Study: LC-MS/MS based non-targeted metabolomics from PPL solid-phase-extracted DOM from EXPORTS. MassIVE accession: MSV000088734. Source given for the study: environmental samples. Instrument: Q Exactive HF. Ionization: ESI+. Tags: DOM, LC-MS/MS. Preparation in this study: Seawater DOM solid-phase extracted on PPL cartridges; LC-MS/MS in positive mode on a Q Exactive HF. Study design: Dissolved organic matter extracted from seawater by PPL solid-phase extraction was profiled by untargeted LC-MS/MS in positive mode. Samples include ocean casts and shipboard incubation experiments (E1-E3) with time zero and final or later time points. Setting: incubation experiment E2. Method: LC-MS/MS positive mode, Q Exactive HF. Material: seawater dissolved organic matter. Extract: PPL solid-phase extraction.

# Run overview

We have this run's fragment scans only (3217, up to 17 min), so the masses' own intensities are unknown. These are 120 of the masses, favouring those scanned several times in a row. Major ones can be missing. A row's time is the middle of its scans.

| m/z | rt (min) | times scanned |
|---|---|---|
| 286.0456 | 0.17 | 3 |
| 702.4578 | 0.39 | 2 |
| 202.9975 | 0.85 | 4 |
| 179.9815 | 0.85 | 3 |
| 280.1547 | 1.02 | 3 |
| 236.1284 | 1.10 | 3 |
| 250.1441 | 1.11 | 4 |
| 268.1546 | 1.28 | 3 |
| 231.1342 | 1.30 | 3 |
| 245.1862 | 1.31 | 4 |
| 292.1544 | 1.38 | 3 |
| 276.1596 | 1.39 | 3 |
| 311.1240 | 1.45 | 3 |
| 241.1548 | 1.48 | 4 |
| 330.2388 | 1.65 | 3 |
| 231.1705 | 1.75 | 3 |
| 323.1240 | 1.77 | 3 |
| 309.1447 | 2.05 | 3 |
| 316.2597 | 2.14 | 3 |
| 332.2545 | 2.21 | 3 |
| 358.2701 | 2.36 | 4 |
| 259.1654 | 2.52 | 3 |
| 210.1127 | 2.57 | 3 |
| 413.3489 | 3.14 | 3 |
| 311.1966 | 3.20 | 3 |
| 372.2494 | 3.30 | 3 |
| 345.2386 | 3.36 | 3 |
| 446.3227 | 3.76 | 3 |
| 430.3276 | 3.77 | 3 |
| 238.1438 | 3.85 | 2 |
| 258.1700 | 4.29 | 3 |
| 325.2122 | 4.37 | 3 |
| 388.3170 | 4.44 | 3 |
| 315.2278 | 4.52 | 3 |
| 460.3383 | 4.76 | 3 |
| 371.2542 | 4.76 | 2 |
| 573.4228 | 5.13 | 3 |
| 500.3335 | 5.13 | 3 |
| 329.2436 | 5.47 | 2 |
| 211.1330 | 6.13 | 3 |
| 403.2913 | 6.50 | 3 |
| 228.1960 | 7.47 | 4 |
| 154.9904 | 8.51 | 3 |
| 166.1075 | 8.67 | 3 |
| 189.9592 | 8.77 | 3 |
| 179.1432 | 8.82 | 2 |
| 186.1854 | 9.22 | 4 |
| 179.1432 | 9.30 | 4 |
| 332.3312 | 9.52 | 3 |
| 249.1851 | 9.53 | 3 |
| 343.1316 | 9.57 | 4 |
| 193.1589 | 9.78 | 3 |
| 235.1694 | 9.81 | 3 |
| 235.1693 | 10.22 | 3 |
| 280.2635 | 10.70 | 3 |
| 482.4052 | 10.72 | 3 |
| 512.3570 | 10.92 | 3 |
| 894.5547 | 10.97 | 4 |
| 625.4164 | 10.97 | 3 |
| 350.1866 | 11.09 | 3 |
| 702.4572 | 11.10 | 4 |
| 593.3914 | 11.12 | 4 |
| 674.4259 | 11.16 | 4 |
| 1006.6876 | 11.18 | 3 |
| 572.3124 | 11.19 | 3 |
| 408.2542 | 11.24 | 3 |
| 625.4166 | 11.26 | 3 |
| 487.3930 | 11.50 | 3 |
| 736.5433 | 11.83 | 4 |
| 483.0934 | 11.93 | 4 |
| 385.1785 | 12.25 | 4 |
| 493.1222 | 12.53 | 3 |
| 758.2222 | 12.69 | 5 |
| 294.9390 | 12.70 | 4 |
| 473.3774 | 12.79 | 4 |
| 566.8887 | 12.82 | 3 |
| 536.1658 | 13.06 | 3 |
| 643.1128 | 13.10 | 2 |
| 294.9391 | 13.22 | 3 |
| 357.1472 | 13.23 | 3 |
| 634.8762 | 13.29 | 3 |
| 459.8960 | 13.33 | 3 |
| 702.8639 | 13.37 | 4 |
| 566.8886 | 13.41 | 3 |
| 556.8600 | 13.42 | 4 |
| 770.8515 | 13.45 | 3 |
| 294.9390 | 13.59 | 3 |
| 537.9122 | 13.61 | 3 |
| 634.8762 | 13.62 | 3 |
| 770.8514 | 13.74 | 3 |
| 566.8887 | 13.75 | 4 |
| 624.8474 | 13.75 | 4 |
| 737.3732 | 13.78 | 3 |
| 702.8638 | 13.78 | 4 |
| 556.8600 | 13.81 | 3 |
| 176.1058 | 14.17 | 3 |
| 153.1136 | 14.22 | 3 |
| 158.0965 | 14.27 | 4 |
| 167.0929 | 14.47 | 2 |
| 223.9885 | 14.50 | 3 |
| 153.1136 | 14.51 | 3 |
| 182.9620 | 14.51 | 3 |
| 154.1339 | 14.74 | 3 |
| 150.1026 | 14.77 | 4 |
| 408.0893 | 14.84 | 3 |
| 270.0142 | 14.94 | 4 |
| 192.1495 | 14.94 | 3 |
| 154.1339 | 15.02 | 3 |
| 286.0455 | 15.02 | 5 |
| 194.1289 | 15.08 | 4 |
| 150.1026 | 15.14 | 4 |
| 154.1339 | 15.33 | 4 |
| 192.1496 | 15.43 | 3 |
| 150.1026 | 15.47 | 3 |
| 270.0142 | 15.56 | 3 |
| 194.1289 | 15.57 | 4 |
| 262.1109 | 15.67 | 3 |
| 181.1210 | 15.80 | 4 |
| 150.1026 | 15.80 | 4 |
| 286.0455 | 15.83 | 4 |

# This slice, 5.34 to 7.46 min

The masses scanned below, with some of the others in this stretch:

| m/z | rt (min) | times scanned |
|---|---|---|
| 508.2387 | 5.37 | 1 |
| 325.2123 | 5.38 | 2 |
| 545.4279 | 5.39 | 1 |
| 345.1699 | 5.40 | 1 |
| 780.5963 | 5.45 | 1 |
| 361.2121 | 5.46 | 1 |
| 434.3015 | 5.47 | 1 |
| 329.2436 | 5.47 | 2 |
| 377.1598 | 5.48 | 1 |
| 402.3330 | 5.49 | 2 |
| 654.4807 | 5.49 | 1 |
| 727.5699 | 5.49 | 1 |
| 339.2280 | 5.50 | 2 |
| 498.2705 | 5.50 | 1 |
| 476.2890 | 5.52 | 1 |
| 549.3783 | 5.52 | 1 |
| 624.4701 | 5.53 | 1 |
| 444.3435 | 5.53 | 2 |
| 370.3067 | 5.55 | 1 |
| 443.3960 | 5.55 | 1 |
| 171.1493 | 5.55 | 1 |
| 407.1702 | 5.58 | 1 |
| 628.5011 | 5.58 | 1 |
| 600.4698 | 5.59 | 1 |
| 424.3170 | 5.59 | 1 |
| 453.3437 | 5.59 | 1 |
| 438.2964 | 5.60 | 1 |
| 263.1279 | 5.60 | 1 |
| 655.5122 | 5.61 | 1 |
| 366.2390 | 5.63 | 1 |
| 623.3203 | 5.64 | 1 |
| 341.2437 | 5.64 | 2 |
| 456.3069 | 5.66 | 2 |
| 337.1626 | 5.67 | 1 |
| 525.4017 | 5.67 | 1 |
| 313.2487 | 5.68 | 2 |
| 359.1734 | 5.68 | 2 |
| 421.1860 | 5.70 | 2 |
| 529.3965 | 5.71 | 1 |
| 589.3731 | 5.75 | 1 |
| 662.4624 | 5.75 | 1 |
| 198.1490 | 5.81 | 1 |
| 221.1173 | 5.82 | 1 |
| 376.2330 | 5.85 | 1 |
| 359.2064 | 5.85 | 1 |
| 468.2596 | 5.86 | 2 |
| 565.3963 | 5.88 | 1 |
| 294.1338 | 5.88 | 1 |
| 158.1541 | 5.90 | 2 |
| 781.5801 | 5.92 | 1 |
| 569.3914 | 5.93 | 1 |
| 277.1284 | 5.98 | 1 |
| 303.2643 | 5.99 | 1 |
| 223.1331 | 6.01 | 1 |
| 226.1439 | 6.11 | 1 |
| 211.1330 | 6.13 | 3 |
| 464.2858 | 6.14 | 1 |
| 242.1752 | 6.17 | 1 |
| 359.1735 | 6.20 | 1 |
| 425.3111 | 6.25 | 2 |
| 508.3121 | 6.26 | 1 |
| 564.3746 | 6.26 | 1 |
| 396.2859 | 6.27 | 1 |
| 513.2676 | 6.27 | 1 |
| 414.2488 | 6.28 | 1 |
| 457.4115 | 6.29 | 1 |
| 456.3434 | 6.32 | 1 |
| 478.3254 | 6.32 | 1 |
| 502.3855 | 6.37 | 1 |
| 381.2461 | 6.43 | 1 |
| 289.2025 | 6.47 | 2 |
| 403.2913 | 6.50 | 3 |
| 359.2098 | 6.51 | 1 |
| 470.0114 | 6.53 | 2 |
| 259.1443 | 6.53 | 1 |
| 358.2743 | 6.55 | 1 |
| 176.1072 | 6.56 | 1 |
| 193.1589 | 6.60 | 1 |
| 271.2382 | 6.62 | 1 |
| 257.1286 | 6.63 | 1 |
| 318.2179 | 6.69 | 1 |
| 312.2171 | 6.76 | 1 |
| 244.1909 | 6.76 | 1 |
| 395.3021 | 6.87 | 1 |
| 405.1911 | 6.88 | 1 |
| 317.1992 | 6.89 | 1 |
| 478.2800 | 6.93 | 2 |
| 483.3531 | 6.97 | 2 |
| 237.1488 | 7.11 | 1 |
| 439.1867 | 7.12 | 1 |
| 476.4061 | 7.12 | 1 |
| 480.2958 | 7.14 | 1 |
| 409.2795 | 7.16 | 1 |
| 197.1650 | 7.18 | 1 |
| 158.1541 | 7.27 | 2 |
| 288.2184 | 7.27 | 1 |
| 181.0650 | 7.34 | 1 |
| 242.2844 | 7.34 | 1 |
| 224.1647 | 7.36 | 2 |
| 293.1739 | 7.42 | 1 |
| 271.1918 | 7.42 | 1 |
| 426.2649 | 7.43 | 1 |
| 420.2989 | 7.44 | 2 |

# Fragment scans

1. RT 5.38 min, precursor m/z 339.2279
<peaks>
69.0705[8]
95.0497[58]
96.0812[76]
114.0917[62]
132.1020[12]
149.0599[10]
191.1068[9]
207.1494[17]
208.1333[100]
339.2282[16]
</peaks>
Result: The ion is C18H31N2O4+. Estimated probability 1.00.
Assigned peaks:
  69.0705 = C5H9+
  95.0497 = C6H7O+
  96.0812 = C6H10N+
  114.0917 = C6H12NO+
  132.1020 = C6H14NO2+
  149.0599 = C9H9O2+
  191.1068 = C12H15O2+
  207.1494 = C12H19N2O+
  208.1333 = C12H18NO2+
  339.2282 = precursor

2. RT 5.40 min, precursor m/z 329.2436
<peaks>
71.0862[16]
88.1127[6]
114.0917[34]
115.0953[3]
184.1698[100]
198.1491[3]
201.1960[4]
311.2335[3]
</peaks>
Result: The ion is C17H33N2O4+. Estimated probability 0.97.
Assigned peaks:
  71.0862 = C5H11+
  88.1127 = C5H14N+
  114.0917 = C6H12NO+
  184.1698 = C11H22NO+

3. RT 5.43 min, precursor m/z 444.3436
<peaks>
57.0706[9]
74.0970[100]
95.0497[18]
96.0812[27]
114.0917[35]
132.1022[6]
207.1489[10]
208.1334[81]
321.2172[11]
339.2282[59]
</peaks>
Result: Tentative formulas, best first: C23H46N3O5+ 0.43. Small ions: 132.1022 C6H14NO2+, 114.0917 C6H12NO+, 96.0812 C6H10N+, 95.0497 C6H7O+, 74.0970 C4H12N+.

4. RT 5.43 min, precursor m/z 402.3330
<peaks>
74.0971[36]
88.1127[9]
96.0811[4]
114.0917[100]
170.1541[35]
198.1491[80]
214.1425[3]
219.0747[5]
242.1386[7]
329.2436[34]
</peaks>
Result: Tentative formulas, best first: C21H44N3O4+ 0.12. Small ions: 170.1541 C10H20NO+, 114.0917 C6H12NO+, 88.1127 C5H14N+, 74.0971 C4H12N+.

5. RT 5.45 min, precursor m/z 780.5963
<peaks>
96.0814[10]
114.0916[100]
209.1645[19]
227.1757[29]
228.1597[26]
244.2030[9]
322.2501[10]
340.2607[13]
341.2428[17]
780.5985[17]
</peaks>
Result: Small ions: 114.0916 C6H12NO+, 96.0814 C6H10N+.

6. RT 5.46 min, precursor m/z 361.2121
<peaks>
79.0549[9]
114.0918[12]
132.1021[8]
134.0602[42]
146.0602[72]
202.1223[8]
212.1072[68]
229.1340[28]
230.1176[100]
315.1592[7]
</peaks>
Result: Ion C20H29N2O4+, likely [M+H]+ of C20H28N2O4; structure open. Estimated probability 0.98.
Assigned peaks:
  79.0549 = C6H7+
  114.0918 = C6H12NO+
  132.1021 = C6H14NO2+
  134.0602 = C8H8NO+
  146.0602 = C9H8NO+
  202.1223 = C13H16NO+
  212.1072 = C14H14NO+
  229.1340 = C14H17N2O+
  230.1176 = C14H16NO2+
  315.1592 = C19H23O4+ loss of CH6N2

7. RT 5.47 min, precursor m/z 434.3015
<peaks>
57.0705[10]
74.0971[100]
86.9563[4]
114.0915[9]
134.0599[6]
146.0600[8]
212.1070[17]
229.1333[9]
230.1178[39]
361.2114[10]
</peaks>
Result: Small ions: 146.0600 C9H8NO+, 114.0915 C6H12NO+, 74.0971 C4H12N+, 57.0705 C4H9+.

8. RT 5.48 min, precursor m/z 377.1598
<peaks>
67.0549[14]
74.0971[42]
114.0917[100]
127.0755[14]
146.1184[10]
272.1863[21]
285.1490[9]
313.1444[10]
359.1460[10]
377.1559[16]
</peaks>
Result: Ion C20H25O7+, likely [M+H]+ of C20H24O7; structure open. Some main peaks are unassigned, so the spectrum may be mixed.

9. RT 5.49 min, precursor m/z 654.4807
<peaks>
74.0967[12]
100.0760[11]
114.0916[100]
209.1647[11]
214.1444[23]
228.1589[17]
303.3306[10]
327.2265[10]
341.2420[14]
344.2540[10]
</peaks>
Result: Tentative composition C34H64N5O7+. Estimated probability 0.53.
Assigned peaks:
  74.0967 = C4H12N+
  100.0760 = C5H10NO+
  114.0916 = C6H12NO+
  209.1647 = C12H21N2O+
  214.1444 = C11H20NO3+
  327.2265 = C15H29N5O3+•

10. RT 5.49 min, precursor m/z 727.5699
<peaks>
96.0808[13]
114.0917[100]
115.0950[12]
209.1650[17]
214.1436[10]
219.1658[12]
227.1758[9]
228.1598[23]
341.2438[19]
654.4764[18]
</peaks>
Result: Small ions: 114.0917 C6H12NO+, 96.0808 C6H10N+.

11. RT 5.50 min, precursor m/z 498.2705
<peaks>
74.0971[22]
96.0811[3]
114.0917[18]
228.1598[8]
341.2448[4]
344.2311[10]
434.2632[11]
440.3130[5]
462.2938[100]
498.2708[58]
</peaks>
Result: Small ions: 114.0917 C6H12NO+, 74.0971 C4H12N+.

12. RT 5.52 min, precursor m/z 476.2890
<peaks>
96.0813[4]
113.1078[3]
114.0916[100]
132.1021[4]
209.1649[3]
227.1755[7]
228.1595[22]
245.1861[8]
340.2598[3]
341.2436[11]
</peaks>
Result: Tentative composition C23H43ClN3O5+. Estimated probability 0.69.
Assigned peaks:
  96.0813 = C6H10N+
  114.0916 = C6H12NO+
  227.1755 = C12H23N2O2+
  228.1595 = C12H22NO3+
  245.1861 = C12H25N2O3+
  341.2436 = C18H33N2O4+
Chance of each structure for C23H42ClN3O5 [M+H]+:
  O=C(O)CCCCCNC(=O)CCCCCNC(=O)CCCCCNC(=O)CCCCCl (in silico) 15%
  other 85%

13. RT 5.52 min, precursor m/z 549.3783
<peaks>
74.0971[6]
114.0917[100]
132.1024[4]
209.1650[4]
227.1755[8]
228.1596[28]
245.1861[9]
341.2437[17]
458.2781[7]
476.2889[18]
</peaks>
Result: Small ions: 114.0917 C6H12NO+, 74.0971 C4H12N+.

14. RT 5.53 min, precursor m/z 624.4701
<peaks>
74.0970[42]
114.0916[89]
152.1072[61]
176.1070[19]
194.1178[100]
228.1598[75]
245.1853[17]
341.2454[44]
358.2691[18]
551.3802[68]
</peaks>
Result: Small ions: 152.1072 C9H14NO+, 114.0916 C6H12NO+, 74.0970 C4H12N+.

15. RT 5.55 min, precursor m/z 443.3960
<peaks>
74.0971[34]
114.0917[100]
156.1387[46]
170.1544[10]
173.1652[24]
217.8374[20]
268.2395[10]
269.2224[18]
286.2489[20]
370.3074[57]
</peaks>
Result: Tentative formulas, best first: C24H51N4O3+ 0.14. Small ions: 173.1652 C9H21N2O+, 170.1544 C10H20NO+, 156.1387 C9H18NO+, 114.0917 C6H12NO+, 74.0971 C4H12N+.

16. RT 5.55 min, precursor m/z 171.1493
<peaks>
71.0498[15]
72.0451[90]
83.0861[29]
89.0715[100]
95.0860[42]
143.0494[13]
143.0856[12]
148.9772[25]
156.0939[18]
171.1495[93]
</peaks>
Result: Ion C9H19N2O+, likely [M+H]+ of C9H18N2O; structure open. Estimated probability 0.98.
Assigned peaks:
  71.0498 = C4H7O+
  72.0451 = C3H6NO+ loss of C6H13N
  83.0861 = C6H11+ loss of C3H8N2O
  89.0715 = C3H9N2O+ loss of C6H10
  95.0860 = C7H11+ loss of C2H8N2O
  171.1495 = precursor

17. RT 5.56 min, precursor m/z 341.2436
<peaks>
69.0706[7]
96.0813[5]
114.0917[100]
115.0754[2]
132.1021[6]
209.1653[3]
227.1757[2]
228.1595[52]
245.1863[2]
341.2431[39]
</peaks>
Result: The ion is C18H33N2O4+. Estimated probability 0.93.
Assigned peaks:
  69.0706 = C5H9+
  96.0813 = C6H10N+
  114.0917 = C6H12NO+
  132.1021 = C6H14NO2+
  228.1595 = C12H22NO3+
  341.2431 = precursor

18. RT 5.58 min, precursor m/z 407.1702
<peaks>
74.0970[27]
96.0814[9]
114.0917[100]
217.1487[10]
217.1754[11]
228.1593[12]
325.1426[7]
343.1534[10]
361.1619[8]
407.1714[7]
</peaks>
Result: Tentative composition C21H27O8+. This scan alone may not settle the call. Some main peaks are unassigned, so the spectrum may be mixed.

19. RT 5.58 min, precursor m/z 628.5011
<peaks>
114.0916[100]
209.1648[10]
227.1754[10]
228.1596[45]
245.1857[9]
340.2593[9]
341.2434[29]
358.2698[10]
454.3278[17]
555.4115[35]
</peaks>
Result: Small ions: 114.0916 C6H12NO+.

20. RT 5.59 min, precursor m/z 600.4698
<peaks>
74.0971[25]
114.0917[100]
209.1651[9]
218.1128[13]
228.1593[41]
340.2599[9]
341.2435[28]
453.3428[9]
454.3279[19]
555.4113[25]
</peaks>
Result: Small ions: 114.0917 C6H12NO+, 74.0971 C4H12N+.

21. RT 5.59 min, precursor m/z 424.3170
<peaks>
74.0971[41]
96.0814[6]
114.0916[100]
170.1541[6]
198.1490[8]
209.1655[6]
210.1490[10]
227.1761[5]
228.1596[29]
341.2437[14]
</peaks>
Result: Tentative composition C23H42N3O4+. Another ion of the same compound would help confirm this. Estimated probability 0.83.
Assigned peaks:
  74.0971 = C4H12N+
  96.0814 = C6H10N+
  114.0916 = C6H12NO+
  170.1541 = C10H20NO+
  198.1490 = C11H20NO2+
  209.1655 = C12H21N2O+
  210.1490 = C12H20NO2+
  227.1761 = C12H23N2O2+
  228.1596 = C12H22NO3+
  341.2437 = C18H33N2O4+ loss of C5H9N

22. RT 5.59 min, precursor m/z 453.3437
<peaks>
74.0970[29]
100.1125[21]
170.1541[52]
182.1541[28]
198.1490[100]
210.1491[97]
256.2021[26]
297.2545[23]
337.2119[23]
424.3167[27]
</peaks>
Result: Ion C24H45N4O4+, likely [M+H]+ of C24H44N4O4; structure open. Estimated probability 0.97. Likely class: Lactams.
Assigned peaks:
  74.0970 = C4H12N+
  100.1125 = C6H14N+
  170.1541 = C10H20NO+
  182.1541 = C11H20NO+
  198.1490 = C11H20NO2+
  210.1491 = C12H20NO2+
  256.2021 = C13H26N3O2+
  297.2545 = C17H33N2O2+

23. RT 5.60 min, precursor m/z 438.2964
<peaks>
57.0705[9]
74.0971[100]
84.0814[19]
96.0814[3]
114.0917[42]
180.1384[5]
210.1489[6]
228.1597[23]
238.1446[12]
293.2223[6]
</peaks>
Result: Ion C23H40N3O5+, likely [M+H]+ of C23H39N3O5; structure open. This scan alone may not settle the call. Estimated probability 0.72.
Assigned peaks:
  57.0705 = C4H9+
  74.0971 = C4H12N+
  84.0814 = C5H10N+
  114.0917 = C6H12NO+
  180.1384 = C11H18NO+
  210.1489 = C12H20NO2+
  228.1597 = C12H22NO3+
  238.1446 = C13H20NO3+
  293.2223 = C17H29N2O2+

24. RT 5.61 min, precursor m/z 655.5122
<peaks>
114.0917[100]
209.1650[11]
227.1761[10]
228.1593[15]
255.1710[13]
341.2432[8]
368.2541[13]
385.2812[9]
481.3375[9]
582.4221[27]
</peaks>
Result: Small ions: 114.0917 C6H12NO+.

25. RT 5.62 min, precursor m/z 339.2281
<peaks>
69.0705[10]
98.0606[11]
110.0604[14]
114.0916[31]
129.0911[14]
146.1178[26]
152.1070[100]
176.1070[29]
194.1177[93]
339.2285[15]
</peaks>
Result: The ion is C18H31N2O4+. Estimated probability 0.99. Likely class: Fatty Acyls.
Assigned peaks:
  69.0705 = C5H9+
  98.0606 = C5H8NO+
  110.0604 = C6H8NO+
  114.0916 = C6H12NO+
  129.0911 = C7H13O2+
  146.1178 = C7H16NO2+
  152.1070 = C9H14NO+
  176.1070 = C11H14NO+
  194.1177 = C11H16NO2+
  339.2285 = precursor

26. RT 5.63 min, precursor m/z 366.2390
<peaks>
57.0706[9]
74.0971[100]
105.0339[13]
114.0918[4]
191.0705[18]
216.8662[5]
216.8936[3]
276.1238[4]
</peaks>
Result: Tentative composition C19H32N3O4+. Another ion of the same compound would help confirm this. Estimated probability 0.77.
Assigned peaks:
  57.0706 = C4H9+
  74.0971 = C4H12N+
  105.0339 = C7H5O+
  191.0705 = C11H11O3+

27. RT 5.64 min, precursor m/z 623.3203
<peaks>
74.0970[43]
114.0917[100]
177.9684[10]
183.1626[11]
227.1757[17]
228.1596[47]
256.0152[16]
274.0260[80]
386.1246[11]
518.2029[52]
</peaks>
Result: Small ions: 114.0917 C6H12NO+, 74.0970 C4H12N+.

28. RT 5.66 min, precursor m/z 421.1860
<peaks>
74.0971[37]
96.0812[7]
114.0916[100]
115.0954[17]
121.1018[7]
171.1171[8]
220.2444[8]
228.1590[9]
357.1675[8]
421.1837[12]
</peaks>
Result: Tentative composition C22H29O8+. Another ion of the same compound would help confirm this. Some main peaks are unassigned, so the spectrum may be mixed.

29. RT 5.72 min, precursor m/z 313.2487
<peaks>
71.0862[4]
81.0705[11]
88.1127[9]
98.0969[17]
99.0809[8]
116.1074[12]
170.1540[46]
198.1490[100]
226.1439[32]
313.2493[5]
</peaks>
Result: Ion C17H33N2O3+, likely [M+H]+ of C17H32N2O3; structure open. Estimated probability 0.86.
Assigned peaks:
  71.0862 = C5H11+
  81.0705 = C6H9+
  88.1127 = C5H14N+
  98.0969 = C6H12N+
  99.0809 = C6H11O+
  116.1074 = C6H14NO+
  170.1540 = C10H20NO+
  198.1490 = C11H20NO2+
  226.1439 = C12H20NO3+ loss of C5H13N
  313.2493 = precursor
Chance of each structure for C17H32N2O3 [M+H]+:
  CCCCCNC(=O)CCCCC(=O)NCCCCCC=O (in silico) 11%
  other 89%

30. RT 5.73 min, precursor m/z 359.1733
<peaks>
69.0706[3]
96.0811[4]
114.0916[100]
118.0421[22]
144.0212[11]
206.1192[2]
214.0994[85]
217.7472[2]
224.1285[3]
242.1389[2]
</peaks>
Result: Tentative composition C18H28KN2O3+. Another ion of the same compound would help confirm this. Estimated probability 0.59.
Assigned peaks:
  114.0916 = C6H12NO+
  118.0421 = C8H6O+•
  144.0212 = C7H7KN+
  214.0994 = C12H17KN+

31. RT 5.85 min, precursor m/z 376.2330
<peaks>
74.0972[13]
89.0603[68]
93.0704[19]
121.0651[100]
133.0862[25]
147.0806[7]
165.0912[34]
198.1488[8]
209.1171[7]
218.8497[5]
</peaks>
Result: [M+NH4]+ of C18H30O7, probably OCCOCCOCCOCCOCCOCCOc1ccccc1. Estimated probability 0.77. Likely class: Phenol ethers.
Assigned peaks:
  89.0603 = C4H9O2+ (*CCOCCO)
  93.0704 = C7H9+
  121.0651 = C8H9O+ (*CCOc1ccccc1)
  133.0862 = C6H13O3+ (*CCOCCOCCO)
  147.0806 = C10H11O+
  165.0912 = C10H13O2+ (*CCOCCOc1ccccc1)
  198.1488 = C11H20NO2+
Chance of each structure for C18H30O7 [M+NH4]+:
  OCCOCCOCCOCCOCCOCCOc1ccccc1 77%
  other 23%

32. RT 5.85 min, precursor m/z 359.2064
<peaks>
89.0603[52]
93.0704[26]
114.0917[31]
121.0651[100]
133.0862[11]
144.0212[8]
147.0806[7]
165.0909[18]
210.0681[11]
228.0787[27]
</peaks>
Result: Elutes with scan 31, and together they fit one molecule, C18H30O7, as [M+NH4]+ there and [M+H]+ here. [M+H]+ of C18H30O7; a weak lead is OCCOCCOCCOCCOCCOCCOc1ccccc1 or something close to it. Estimated probability 0.51.
Assigned peaks:
  89.0603 = C4H9O2+
  93.0704 = C7H9+
  121.0651 = C8H9O+
  133.0862 = C6H13O3+
  147.0806 = C10H11O+
  165.0909 = C10H13O2+
Chance of each structure for C18H30O7 [M+H]+:
  OCCOCCOCCOCCOCCOCCOc1ccccc1 32%
  other 68%

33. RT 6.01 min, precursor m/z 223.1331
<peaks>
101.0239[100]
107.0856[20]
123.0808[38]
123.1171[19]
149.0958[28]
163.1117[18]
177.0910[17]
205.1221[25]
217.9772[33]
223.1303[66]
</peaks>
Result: Mass differences fit H2O to 205.1221, C2H6O to 177.0910, C2H4O2 to 163.1117. Small ions: 123.1171 C9H15+, 123.0808 C8H11O+, 107.0856 C8H11+, 101.0239 C4H5O3+.

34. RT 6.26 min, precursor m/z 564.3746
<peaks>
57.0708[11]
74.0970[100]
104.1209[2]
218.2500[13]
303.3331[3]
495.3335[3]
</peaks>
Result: Tentative formulas, best first: C28H54NO10+ 0.37. Small ions: 74.0970 C4H12N+.

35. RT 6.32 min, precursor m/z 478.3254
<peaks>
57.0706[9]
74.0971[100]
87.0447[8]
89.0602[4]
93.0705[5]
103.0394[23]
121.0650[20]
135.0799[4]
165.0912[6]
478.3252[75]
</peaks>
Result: Ion C24H45N3NaO5+, likely [M+Na]+ of C24H45N3O5; structure open. Estimated probability 0.71. Likely class: Fatty Acyls. Another ion of the same compound would help confirm this.
Assigned peaks:
  57.0706 = C4H9+
  74.0971 = C4H12N+
  87.0447 = C4H7O2+
  93.0705 = C7H9+
  103.0394 = C4H7O3+
  121.0650 = C8H9O+
  165.0912 = C10H13O2+
  478.3252 = precursor

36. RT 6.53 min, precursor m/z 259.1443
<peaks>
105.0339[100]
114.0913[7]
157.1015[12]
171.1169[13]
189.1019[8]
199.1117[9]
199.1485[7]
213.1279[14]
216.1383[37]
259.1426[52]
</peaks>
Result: Tentative formulas, best first: C15H19N2O2+ 0.61. The first would be C15H18N2O2 as [M+H]+. Assuming C15H19N2O2+: fragment formulas: 216.1383 C14H18NO+, 199.1117 C14H15O+, 189.1019 C11H13N2O+, 171.1169 C13H15+, 157.1015 C12H13+, 114.0913 C6H12NO+, 105.0339 C7H5O+. Mass differences fit HNCO to 216.1383.

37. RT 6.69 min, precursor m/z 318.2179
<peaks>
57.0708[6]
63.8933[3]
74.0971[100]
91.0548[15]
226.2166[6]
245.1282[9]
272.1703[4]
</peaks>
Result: Tentative formulas, best first: C18H28N3O2+ 0.58. The first would be C18H27N3O2 as [M+H]+. Assuming C18H28N3O2+: peaks explained: 91.0548 C7H7+, 74.0971 C4H12N+, 57.0708 C4H9+.

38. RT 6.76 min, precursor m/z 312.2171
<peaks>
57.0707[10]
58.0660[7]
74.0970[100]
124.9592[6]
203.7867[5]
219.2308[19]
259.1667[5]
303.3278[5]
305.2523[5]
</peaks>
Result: The ion is C17H30NO4+. This scan alone may not settle the call. Estimated probability 0.97.
Assigned peaks:
  57.0707 = C4H9+
  58.0660 = C3H8N+
  74.0970 = C4H12N+

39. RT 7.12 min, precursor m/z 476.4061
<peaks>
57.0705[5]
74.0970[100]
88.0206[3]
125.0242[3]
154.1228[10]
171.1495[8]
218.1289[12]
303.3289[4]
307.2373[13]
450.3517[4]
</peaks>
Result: Small ions: 171.1495 C9H19N2O+, 154.1228 C9H16NO+, 74.0970 C4H12N+.

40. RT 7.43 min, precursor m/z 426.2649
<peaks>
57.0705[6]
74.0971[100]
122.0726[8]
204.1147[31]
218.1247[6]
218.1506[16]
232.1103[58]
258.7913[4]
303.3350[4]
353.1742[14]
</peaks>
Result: Tentative formulas, best first: C26H36NO4+ 0.42. Small ions: 74.0971 C4H12N+, 57.0705 C4H9+.

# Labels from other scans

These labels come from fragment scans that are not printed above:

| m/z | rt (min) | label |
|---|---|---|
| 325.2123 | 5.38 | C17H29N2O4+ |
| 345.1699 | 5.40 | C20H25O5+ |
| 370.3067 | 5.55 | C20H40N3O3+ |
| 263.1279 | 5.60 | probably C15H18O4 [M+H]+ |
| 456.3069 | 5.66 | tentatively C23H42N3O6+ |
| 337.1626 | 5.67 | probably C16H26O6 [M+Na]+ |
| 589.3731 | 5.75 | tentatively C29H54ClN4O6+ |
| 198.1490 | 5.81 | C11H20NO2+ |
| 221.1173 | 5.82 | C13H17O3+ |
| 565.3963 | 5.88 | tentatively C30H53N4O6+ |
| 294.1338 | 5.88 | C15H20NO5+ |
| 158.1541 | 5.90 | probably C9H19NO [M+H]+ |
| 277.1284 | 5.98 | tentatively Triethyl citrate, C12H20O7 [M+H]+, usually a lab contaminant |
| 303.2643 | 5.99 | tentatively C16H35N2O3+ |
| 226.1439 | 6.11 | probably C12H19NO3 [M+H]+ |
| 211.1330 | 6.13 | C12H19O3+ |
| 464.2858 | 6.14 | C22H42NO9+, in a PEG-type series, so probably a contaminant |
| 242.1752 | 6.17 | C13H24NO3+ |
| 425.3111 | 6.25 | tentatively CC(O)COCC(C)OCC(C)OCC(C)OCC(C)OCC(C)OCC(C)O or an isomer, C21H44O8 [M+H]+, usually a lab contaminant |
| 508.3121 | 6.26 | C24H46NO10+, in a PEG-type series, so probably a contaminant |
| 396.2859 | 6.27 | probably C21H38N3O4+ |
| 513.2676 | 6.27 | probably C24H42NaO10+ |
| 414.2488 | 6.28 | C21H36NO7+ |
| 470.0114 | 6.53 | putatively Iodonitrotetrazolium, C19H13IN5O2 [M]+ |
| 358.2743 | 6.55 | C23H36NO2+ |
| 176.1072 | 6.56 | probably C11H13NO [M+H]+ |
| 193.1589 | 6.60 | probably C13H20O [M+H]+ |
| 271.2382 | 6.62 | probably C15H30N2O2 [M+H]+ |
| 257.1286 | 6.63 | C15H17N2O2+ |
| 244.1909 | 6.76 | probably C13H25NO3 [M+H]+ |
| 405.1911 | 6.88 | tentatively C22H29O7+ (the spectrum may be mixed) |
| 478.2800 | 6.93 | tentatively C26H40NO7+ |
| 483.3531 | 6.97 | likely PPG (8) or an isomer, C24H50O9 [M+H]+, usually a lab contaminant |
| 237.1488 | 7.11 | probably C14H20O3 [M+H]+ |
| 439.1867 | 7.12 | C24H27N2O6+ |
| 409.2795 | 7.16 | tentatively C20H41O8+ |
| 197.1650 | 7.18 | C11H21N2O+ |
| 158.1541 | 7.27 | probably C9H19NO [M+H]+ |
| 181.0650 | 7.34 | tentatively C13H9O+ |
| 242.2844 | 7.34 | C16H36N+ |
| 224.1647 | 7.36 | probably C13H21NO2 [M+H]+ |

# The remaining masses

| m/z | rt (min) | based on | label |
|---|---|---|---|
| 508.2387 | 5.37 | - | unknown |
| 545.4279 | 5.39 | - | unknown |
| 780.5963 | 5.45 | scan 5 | unknown |
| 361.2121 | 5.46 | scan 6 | probably C20H28N2O4 [M+H]+ |
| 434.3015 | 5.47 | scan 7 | unknown |
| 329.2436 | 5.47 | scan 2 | C17H33N2O4+ |
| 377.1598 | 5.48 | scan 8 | probably C20H24O7 [M+H]+ (the spectrum may be mixed) |
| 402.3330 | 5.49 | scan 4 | unknown |
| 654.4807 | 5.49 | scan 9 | tentatively C34H64N5O7+ |
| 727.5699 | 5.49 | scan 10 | unknown |
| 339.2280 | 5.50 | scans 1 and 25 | C18H31N2O4+ |
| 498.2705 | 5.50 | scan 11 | unknown |
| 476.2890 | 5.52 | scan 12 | tentatively C23H43ClN3O5+ |
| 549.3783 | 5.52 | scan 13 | unknown |
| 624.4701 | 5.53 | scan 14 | unknown |
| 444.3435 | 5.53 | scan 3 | unknown |
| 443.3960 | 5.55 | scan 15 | unknown |
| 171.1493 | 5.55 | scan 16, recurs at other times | probably C9H18N2O [M+H]+ (perhaps background, or a peak's tail) |
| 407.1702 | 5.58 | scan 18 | tentatively C21H27O8+ (the spectrum may be mixed) |
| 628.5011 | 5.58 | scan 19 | unknown |
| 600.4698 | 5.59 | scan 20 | unknown |
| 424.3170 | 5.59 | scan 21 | tentatively C23H42N3O4+ |
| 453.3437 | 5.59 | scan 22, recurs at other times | probably C24H44N4O4 [M+H]+ (perhaps background, or a peak's tail) |
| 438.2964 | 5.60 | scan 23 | probably C23H39N3O5 [M+H]+ |
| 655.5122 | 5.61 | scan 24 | unknown |
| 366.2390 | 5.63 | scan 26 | tentatively C19H32N3O4+ |
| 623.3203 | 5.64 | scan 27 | unknown |
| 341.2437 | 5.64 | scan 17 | C18H33N2O4+ |
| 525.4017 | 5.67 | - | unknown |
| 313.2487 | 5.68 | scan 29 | probably C17H32N2O3 [M+H]+ |
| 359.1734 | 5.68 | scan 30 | tentatively C18H28KN2O3+ |
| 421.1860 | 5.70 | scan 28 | tentatively C22H29O8+ (the spectrum may be mixed) |
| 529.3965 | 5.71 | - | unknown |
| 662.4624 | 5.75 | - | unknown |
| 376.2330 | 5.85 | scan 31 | likely OCCOCCOCCOCCOCCOCCOc1ccccc1, C18H30O7 [M+NH4]+, usually a lab contaminant |
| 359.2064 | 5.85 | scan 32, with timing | probably [M+H]+ of the molecule that gives 376.2330 (likely OCCOCCOCCOCCOCCOCCOc1ccccc1), usually a lab contaminant |
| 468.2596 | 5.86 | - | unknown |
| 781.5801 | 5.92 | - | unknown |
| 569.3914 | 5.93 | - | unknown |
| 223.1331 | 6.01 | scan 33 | unknown |
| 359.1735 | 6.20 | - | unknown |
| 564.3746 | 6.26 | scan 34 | unknown |
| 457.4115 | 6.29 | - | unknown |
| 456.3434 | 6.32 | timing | probably [M+H]+ of the molecule that gives 478.3254 (C24H45N3O5) |
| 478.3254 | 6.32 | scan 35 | probably C24H45N3O5 [M+Na]+ |
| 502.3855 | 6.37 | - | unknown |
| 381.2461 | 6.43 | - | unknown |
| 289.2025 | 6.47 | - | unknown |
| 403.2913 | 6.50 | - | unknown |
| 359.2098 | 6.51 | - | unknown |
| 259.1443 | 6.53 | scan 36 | unknown |
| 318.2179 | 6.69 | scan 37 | unknown |
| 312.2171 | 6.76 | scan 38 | probably C17H30NO4+ |
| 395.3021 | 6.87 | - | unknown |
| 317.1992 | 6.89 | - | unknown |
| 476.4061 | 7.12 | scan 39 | unknown |
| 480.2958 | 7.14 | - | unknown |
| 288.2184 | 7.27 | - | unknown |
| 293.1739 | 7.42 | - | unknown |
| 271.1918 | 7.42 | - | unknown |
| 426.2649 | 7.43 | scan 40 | unknown |
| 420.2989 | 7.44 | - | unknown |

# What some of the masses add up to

- At 5.85 min, 2 masses probably come from one molecule, likely OCCOCCOCCOCCOCCOCCOc1ccccc1 (C18H30O7), usually a lab contaminant: 376.2330 [M+NH4]+ and 359.2064 [M+H]+.
- At 6.32 min, 2 masses probably come from one molecule, C24H45N3O5: 478.3254 [M+Na]+ and 456.3434 [M+H]+.